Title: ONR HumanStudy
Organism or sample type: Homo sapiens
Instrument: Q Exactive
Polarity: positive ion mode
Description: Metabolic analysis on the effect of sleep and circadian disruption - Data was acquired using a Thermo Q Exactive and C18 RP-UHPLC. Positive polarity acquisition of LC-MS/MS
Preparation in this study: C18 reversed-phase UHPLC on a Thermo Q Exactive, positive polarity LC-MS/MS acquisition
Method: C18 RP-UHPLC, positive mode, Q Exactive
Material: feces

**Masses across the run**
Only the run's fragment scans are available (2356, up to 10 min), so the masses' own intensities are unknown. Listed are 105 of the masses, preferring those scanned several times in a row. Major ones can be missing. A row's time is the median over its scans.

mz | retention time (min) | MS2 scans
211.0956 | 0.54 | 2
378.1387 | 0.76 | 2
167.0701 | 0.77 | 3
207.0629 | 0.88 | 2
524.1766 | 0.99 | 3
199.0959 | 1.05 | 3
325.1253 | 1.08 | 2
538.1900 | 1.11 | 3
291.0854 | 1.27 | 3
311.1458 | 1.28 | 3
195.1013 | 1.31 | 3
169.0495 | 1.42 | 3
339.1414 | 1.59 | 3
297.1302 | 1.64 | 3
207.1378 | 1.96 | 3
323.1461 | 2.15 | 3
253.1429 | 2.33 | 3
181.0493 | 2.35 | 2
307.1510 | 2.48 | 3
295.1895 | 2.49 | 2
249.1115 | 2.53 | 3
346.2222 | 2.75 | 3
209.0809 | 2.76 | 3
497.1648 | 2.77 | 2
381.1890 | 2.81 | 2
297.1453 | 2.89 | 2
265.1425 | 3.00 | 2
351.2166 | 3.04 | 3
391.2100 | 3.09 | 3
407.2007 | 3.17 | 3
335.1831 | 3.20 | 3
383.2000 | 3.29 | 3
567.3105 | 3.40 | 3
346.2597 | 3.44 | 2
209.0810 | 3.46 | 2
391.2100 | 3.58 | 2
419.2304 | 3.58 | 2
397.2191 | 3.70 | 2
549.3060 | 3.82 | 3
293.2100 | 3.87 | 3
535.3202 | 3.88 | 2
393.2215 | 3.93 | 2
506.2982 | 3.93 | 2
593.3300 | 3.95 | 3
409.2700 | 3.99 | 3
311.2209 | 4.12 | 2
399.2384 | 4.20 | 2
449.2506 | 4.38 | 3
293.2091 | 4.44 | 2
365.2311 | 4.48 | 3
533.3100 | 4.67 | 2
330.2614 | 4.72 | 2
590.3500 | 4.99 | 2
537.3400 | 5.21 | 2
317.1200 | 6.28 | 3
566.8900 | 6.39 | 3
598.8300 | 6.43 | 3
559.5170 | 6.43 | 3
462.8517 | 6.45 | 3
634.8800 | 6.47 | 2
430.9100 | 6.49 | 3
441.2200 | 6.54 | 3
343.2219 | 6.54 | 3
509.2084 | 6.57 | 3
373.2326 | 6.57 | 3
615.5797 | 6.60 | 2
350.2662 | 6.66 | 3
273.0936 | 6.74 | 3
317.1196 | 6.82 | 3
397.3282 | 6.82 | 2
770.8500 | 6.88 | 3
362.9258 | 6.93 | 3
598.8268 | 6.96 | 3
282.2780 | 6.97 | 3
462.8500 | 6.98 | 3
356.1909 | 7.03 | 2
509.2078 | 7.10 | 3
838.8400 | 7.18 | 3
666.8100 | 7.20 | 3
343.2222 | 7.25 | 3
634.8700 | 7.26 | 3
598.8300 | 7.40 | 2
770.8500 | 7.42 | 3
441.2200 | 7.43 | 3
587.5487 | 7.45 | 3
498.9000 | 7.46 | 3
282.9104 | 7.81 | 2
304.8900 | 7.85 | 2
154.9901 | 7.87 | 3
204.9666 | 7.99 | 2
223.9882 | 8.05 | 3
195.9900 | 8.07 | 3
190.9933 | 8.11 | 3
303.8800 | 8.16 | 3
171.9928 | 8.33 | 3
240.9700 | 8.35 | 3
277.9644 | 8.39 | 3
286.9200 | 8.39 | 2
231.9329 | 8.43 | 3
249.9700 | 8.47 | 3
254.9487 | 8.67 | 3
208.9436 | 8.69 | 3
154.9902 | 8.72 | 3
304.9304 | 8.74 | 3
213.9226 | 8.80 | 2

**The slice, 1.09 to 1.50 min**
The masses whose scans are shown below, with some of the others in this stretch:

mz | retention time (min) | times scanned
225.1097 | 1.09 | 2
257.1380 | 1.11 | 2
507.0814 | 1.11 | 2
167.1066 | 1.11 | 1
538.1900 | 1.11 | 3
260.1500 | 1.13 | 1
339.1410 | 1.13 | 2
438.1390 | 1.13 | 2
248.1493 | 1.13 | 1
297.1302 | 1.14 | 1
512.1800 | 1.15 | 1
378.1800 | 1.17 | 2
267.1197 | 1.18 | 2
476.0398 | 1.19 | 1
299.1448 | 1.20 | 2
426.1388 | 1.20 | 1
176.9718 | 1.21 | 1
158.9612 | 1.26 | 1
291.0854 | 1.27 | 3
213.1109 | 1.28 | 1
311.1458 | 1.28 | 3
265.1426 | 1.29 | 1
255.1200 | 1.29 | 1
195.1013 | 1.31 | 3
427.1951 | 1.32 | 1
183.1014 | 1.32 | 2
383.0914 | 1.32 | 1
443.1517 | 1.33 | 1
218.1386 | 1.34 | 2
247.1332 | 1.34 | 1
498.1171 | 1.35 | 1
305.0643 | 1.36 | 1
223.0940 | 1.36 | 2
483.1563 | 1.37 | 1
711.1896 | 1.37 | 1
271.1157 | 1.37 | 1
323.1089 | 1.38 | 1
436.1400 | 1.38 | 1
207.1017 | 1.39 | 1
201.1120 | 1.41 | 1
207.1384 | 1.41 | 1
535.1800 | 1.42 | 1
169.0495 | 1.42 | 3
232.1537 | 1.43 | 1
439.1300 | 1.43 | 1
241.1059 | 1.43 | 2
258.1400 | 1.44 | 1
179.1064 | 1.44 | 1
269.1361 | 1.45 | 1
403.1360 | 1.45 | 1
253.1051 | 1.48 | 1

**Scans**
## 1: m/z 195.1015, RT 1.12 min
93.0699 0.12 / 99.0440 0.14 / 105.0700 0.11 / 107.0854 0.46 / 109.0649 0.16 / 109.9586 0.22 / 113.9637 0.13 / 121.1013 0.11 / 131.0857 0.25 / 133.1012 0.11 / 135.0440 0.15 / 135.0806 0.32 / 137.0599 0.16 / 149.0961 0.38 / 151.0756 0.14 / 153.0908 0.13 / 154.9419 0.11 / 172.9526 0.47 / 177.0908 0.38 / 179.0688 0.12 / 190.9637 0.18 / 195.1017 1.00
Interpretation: Ion C11H15O3+, likely [M+H]+ of C11H14O3; structure open. Confidence 0.84.

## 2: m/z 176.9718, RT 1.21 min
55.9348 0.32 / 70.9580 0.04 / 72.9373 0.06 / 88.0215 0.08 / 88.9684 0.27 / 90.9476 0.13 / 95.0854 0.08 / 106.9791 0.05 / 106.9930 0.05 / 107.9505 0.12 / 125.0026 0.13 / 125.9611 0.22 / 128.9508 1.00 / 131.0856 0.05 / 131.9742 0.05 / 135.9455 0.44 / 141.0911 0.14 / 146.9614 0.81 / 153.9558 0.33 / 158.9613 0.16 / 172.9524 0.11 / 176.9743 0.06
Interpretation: Reads as inorganic or metal-containing ion. Confidence 0.80.

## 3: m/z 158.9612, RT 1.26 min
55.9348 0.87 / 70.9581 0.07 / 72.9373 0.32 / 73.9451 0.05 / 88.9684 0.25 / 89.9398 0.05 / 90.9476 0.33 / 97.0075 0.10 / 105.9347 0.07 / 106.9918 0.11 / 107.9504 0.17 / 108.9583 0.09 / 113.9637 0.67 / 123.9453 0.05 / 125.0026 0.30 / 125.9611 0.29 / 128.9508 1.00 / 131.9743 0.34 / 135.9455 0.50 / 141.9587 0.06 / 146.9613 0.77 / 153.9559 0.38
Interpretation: Reads as inorganic or metal-containing ion. Confidence 0.80.

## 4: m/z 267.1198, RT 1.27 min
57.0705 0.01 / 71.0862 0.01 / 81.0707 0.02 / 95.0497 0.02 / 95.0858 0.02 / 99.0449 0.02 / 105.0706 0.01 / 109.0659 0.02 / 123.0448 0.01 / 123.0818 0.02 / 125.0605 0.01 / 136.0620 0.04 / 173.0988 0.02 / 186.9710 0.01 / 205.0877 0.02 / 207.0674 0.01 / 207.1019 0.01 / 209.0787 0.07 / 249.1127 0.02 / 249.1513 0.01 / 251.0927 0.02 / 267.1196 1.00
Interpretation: Best ion formula, uncertain: C12H20NaO5+. A better scan would help confirm this. Confidence 0.78.

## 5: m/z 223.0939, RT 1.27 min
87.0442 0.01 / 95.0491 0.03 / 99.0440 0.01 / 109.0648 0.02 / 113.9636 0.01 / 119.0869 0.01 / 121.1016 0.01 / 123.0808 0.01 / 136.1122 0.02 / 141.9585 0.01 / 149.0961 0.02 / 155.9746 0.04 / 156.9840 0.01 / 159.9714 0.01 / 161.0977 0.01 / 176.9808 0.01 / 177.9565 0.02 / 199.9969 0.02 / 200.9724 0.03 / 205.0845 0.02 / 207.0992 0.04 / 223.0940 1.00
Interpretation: Ion C10H16NaO4+, likely [M+Na]+ of C10H16O4; structure open.

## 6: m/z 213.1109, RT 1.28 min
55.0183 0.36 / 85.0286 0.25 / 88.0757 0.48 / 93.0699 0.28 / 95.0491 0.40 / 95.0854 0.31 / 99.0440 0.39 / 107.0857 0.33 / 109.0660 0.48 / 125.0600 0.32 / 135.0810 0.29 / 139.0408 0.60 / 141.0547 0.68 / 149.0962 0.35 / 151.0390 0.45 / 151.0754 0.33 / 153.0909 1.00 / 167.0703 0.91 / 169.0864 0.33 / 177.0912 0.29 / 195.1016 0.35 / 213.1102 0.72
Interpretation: Best ion formula, uncertain: C11H17O4+. A better scan would help confirm this. Confidence 0.79.
Possible structures for C11H16O4 [M+H]+ (probability): 11% Delitpyrone E, CCC(O)Cc1c(OC)cc(=O)oc1C; 4% Setosphapyrone B, COc1cc(=O)oc(C)c1CCC(C)O; 4% 6-(3-hydroxybutyl)-4-methoxy-5-methylpyran-2-one, COc1cc(=O)oc(CCC(C)O)c1C; 81% other

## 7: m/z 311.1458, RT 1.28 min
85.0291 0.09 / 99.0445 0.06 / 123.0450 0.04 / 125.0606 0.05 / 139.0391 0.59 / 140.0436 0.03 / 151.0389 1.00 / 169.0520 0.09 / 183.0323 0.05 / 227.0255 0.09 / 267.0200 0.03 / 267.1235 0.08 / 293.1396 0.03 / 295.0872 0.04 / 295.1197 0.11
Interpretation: Low-mass fragments fit 125.0606 C7H9O2+, 85.0291 C4H5O2+.

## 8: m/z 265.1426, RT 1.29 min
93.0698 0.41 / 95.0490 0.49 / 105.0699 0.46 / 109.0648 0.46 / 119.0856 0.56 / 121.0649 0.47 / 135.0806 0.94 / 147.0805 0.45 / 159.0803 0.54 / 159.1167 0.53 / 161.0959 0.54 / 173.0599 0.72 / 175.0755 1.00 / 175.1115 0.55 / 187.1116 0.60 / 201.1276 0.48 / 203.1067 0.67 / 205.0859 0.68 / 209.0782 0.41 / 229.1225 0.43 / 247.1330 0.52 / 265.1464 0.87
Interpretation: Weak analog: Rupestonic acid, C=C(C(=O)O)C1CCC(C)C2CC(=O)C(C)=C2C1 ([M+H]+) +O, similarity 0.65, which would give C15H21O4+. Ranked ion formulas (unconfirmed): C15H21O4+, score 0.88. Neutral losses: H2O to 247.1330, 2 H2O to 229.1225, CH2O2 + H2O to 201.1276, C6H10O4 to 119.0856. Low-mass fragments fit 159.1167 C12H15+, 119.0856 C9H11+, 105.0699 C8H9+, 93.0698 C7H9+.

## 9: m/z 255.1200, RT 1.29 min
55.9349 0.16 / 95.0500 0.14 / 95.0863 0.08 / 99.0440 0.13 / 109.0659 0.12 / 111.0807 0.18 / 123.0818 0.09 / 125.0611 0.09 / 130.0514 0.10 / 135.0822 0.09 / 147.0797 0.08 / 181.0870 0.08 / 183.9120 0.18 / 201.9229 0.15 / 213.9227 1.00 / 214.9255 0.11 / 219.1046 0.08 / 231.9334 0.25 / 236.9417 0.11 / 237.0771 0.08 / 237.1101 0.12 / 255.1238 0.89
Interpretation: Neutral losses: H2O to 237.1101. Low-mass fragments fit 95.0863 C7H11+.

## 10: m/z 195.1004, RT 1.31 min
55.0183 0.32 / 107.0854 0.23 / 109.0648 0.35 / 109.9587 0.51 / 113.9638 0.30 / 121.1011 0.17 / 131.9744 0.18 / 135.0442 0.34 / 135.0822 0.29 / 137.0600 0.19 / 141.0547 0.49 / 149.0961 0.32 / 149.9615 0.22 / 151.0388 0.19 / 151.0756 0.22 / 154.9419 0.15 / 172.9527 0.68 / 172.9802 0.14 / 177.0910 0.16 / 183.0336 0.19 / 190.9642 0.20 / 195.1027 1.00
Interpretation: Ion C11H15O3+, likely [M+H]+ of C11H14O3; structure open.

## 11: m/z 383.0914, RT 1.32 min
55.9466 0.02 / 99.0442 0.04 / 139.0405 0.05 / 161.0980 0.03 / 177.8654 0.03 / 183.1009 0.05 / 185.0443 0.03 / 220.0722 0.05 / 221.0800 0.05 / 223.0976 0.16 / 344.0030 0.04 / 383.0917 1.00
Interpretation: Ranked ion formulas (unconfirmed): C21H16FO6+, score 0.19.

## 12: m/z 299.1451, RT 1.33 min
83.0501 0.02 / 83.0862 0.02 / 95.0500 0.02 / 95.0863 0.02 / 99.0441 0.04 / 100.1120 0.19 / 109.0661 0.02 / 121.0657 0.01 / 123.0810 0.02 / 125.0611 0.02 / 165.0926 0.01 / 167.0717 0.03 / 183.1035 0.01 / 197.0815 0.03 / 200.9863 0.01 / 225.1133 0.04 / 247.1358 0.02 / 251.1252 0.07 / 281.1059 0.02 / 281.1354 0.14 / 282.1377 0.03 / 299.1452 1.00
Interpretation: Best ion formula, uncertain: C13H24NaO6+. A better scan would help confirm this. Confidence 0.69.

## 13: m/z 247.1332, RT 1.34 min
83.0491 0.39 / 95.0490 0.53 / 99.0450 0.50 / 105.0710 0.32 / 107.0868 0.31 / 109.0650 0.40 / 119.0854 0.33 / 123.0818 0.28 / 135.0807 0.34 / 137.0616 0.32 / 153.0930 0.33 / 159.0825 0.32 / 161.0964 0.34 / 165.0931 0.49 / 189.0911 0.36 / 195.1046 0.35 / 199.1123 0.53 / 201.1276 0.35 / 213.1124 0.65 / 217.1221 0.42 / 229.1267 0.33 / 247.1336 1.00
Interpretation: Ion formula C15H19O3+; adduct and structure open.

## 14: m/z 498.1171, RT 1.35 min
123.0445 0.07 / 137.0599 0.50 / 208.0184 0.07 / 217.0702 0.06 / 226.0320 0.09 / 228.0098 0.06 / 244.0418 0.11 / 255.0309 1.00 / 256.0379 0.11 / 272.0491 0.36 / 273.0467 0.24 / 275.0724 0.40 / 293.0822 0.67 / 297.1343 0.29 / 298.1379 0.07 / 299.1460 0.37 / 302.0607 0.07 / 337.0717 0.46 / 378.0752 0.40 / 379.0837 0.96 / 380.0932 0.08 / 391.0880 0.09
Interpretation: Ranked ion formulas (unconfirmed): C20H24N3O10S+, score 0.11.

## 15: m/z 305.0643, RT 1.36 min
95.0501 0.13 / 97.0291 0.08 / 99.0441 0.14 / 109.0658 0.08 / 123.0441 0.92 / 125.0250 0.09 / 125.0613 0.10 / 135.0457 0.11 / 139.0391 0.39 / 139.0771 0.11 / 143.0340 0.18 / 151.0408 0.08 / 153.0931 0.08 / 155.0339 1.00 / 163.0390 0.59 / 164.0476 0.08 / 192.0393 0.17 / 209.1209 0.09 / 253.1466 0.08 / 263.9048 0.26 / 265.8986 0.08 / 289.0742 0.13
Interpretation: Best ion formula, uncertain: C15H13O7+. A better scan would help confirm this. Confidence 0.83.

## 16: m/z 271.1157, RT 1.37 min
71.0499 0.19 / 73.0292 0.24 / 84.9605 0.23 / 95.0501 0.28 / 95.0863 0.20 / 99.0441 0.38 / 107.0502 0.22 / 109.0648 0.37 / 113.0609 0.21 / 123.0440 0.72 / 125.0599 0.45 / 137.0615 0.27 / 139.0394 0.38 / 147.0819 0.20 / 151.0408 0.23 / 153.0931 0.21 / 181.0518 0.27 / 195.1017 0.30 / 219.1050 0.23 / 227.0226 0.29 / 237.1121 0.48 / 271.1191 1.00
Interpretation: Ranked ion formulas (unconfirmed): C13H19O6+, score 0.63. The first would be C13H18O6 as [M+H]+. Low-mass fragments fit 113.0609 C6H9O2+, 107.0502 C7H7O+, 95.0863 C7H11+, 95.0501 C6H7O+, 73.0292 C3H5O2+.

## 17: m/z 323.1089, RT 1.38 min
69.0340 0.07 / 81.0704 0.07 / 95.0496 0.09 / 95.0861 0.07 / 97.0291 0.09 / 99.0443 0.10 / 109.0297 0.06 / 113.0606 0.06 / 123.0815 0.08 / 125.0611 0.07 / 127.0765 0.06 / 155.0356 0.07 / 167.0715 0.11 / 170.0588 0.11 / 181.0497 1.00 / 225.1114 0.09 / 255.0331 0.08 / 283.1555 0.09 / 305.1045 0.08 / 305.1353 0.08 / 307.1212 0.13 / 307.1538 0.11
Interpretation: Low-mass fragments fit 127.0765 C7H11O2+, 113.0606 C6H9O2+, 97.0291 C5H5O2+, 95.0861 C7H11+, 81.0704 C6H9+.

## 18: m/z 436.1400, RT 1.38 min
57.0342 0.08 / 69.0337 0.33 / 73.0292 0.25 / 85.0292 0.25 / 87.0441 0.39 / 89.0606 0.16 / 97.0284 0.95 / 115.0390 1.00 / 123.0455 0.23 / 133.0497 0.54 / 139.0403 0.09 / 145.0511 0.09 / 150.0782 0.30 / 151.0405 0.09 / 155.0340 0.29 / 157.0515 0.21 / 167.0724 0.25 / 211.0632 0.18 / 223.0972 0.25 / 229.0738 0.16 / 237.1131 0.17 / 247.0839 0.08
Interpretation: Low-mass fragments fit 115.0390 C5H7O3+, 89.0606 C4H9O2+, 87.0441 C4H7O2+, 85.0292 C4H5O2+, 73.0292 C3H5O2+. Often a marker: 89.0606 (polyethylene glycol unit); isomers are possible.

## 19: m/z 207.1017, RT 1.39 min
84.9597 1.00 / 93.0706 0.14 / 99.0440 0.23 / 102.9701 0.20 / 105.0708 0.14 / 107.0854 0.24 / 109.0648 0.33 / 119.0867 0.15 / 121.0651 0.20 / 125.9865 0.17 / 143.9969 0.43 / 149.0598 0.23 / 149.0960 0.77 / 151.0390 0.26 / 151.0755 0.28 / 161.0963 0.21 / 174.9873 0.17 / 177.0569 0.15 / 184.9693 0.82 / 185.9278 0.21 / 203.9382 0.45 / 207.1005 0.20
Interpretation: Neutral losses: CH2O2 to 161.0963, C4H8 to 151.0390. Low-mass fragments fit 119.0867 C9H11+, 107.0854 C8H11+, 105.0708 C8H9+, 93.0706 C7H9+.

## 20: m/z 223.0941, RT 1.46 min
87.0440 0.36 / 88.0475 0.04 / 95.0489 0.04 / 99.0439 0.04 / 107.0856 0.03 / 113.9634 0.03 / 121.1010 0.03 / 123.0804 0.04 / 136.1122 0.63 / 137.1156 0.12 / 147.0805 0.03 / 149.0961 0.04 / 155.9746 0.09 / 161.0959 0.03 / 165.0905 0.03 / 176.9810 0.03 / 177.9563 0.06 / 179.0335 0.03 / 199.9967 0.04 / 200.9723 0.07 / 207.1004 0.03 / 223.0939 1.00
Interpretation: Ion C10H16NaO4+, likely [M+Na]+ of C10H16O4; structure open.

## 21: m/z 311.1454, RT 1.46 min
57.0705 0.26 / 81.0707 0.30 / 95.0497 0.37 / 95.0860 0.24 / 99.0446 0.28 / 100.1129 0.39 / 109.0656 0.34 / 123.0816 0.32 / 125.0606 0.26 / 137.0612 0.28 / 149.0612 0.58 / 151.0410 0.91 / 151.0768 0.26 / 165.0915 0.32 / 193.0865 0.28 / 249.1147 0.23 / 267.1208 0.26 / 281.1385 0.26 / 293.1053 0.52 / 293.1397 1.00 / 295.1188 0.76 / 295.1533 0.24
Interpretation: Low-mass fragments fit 125.0606 C7H9O2+, 109.0656 C7H9O+, 100.1129 C6H14N+, 81.0707 C6H9+, 57.0705 C4H9+.

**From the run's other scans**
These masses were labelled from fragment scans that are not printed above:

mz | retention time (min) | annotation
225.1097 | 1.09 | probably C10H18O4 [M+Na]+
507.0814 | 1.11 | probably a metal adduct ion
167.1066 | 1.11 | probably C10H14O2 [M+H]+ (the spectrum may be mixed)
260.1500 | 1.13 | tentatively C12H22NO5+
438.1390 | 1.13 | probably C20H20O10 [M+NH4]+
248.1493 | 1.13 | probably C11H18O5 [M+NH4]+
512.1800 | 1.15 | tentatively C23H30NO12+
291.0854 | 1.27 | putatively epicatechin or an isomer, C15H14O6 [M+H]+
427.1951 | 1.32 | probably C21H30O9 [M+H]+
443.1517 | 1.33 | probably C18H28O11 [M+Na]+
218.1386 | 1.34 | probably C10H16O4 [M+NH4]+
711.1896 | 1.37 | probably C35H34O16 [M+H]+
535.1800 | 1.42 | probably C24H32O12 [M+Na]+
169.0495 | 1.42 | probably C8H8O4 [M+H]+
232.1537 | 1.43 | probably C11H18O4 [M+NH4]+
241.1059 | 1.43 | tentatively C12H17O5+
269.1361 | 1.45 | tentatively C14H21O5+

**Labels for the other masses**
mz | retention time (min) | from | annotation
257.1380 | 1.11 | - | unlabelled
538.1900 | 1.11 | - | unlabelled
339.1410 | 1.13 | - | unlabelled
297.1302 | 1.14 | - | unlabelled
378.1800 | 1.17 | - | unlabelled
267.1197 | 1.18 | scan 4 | tentatively C12H20NaO5+
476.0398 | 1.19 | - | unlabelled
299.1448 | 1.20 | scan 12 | tentatively C13H24NaO6+
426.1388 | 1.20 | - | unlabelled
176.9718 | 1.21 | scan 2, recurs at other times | probably an inorganic or metal-containing ion (perhaps background, or a peak's tail)
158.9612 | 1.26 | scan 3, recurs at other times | probably an inorganic or metal-containing ion (perhaps background, or a peak's tail)
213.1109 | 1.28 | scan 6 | tentatively C11H17O4+
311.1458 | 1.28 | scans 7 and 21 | unlabelled
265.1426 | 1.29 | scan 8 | unlabelled
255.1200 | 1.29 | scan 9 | unlabelled
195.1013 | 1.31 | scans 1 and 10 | probably C11H14O3 [M+H]+
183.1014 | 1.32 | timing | probably [M+H-H2O]+ of the molecule that gives 218.1386 (C10H16O4)
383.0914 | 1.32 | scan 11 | unlabelled
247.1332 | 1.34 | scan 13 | probably C15H19O3+
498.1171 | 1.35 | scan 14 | unlabelled
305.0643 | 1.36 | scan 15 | tentatively C15H13O7+
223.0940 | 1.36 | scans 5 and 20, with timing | probably [M+Na]+ of the molecule that gives 218.1386 (C10H16O4)
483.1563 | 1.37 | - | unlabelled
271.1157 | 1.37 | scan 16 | unlabelled
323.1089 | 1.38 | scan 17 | unlabelled
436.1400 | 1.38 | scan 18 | unlabelled
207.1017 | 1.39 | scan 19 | unlabelled
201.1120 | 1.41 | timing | probably [M+H]+ of the molecule that gives 218.1386 (C10H16O4)
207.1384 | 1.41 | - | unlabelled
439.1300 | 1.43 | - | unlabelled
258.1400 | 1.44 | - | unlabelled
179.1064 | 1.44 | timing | probably [M+H-2H2O]+ of the molecule that gives 232.1537 (C11H18O4)
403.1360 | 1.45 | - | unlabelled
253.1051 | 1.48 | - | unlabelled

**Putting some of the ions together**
- At 1.34 min, 4 masses probably come from one molecule, C10H16O4: 218.1386 [M+NH4]+, 201.1120 [M+H]+, 223.0940 [M+Na]+ and 183.1014 [M+H-H2O]+.
- At 1.43 min, 2 masses probably come from one molecule, C11H18O4: 232.1537 [M+NH4]+ and 179.1064 [M+H-2H2O]+.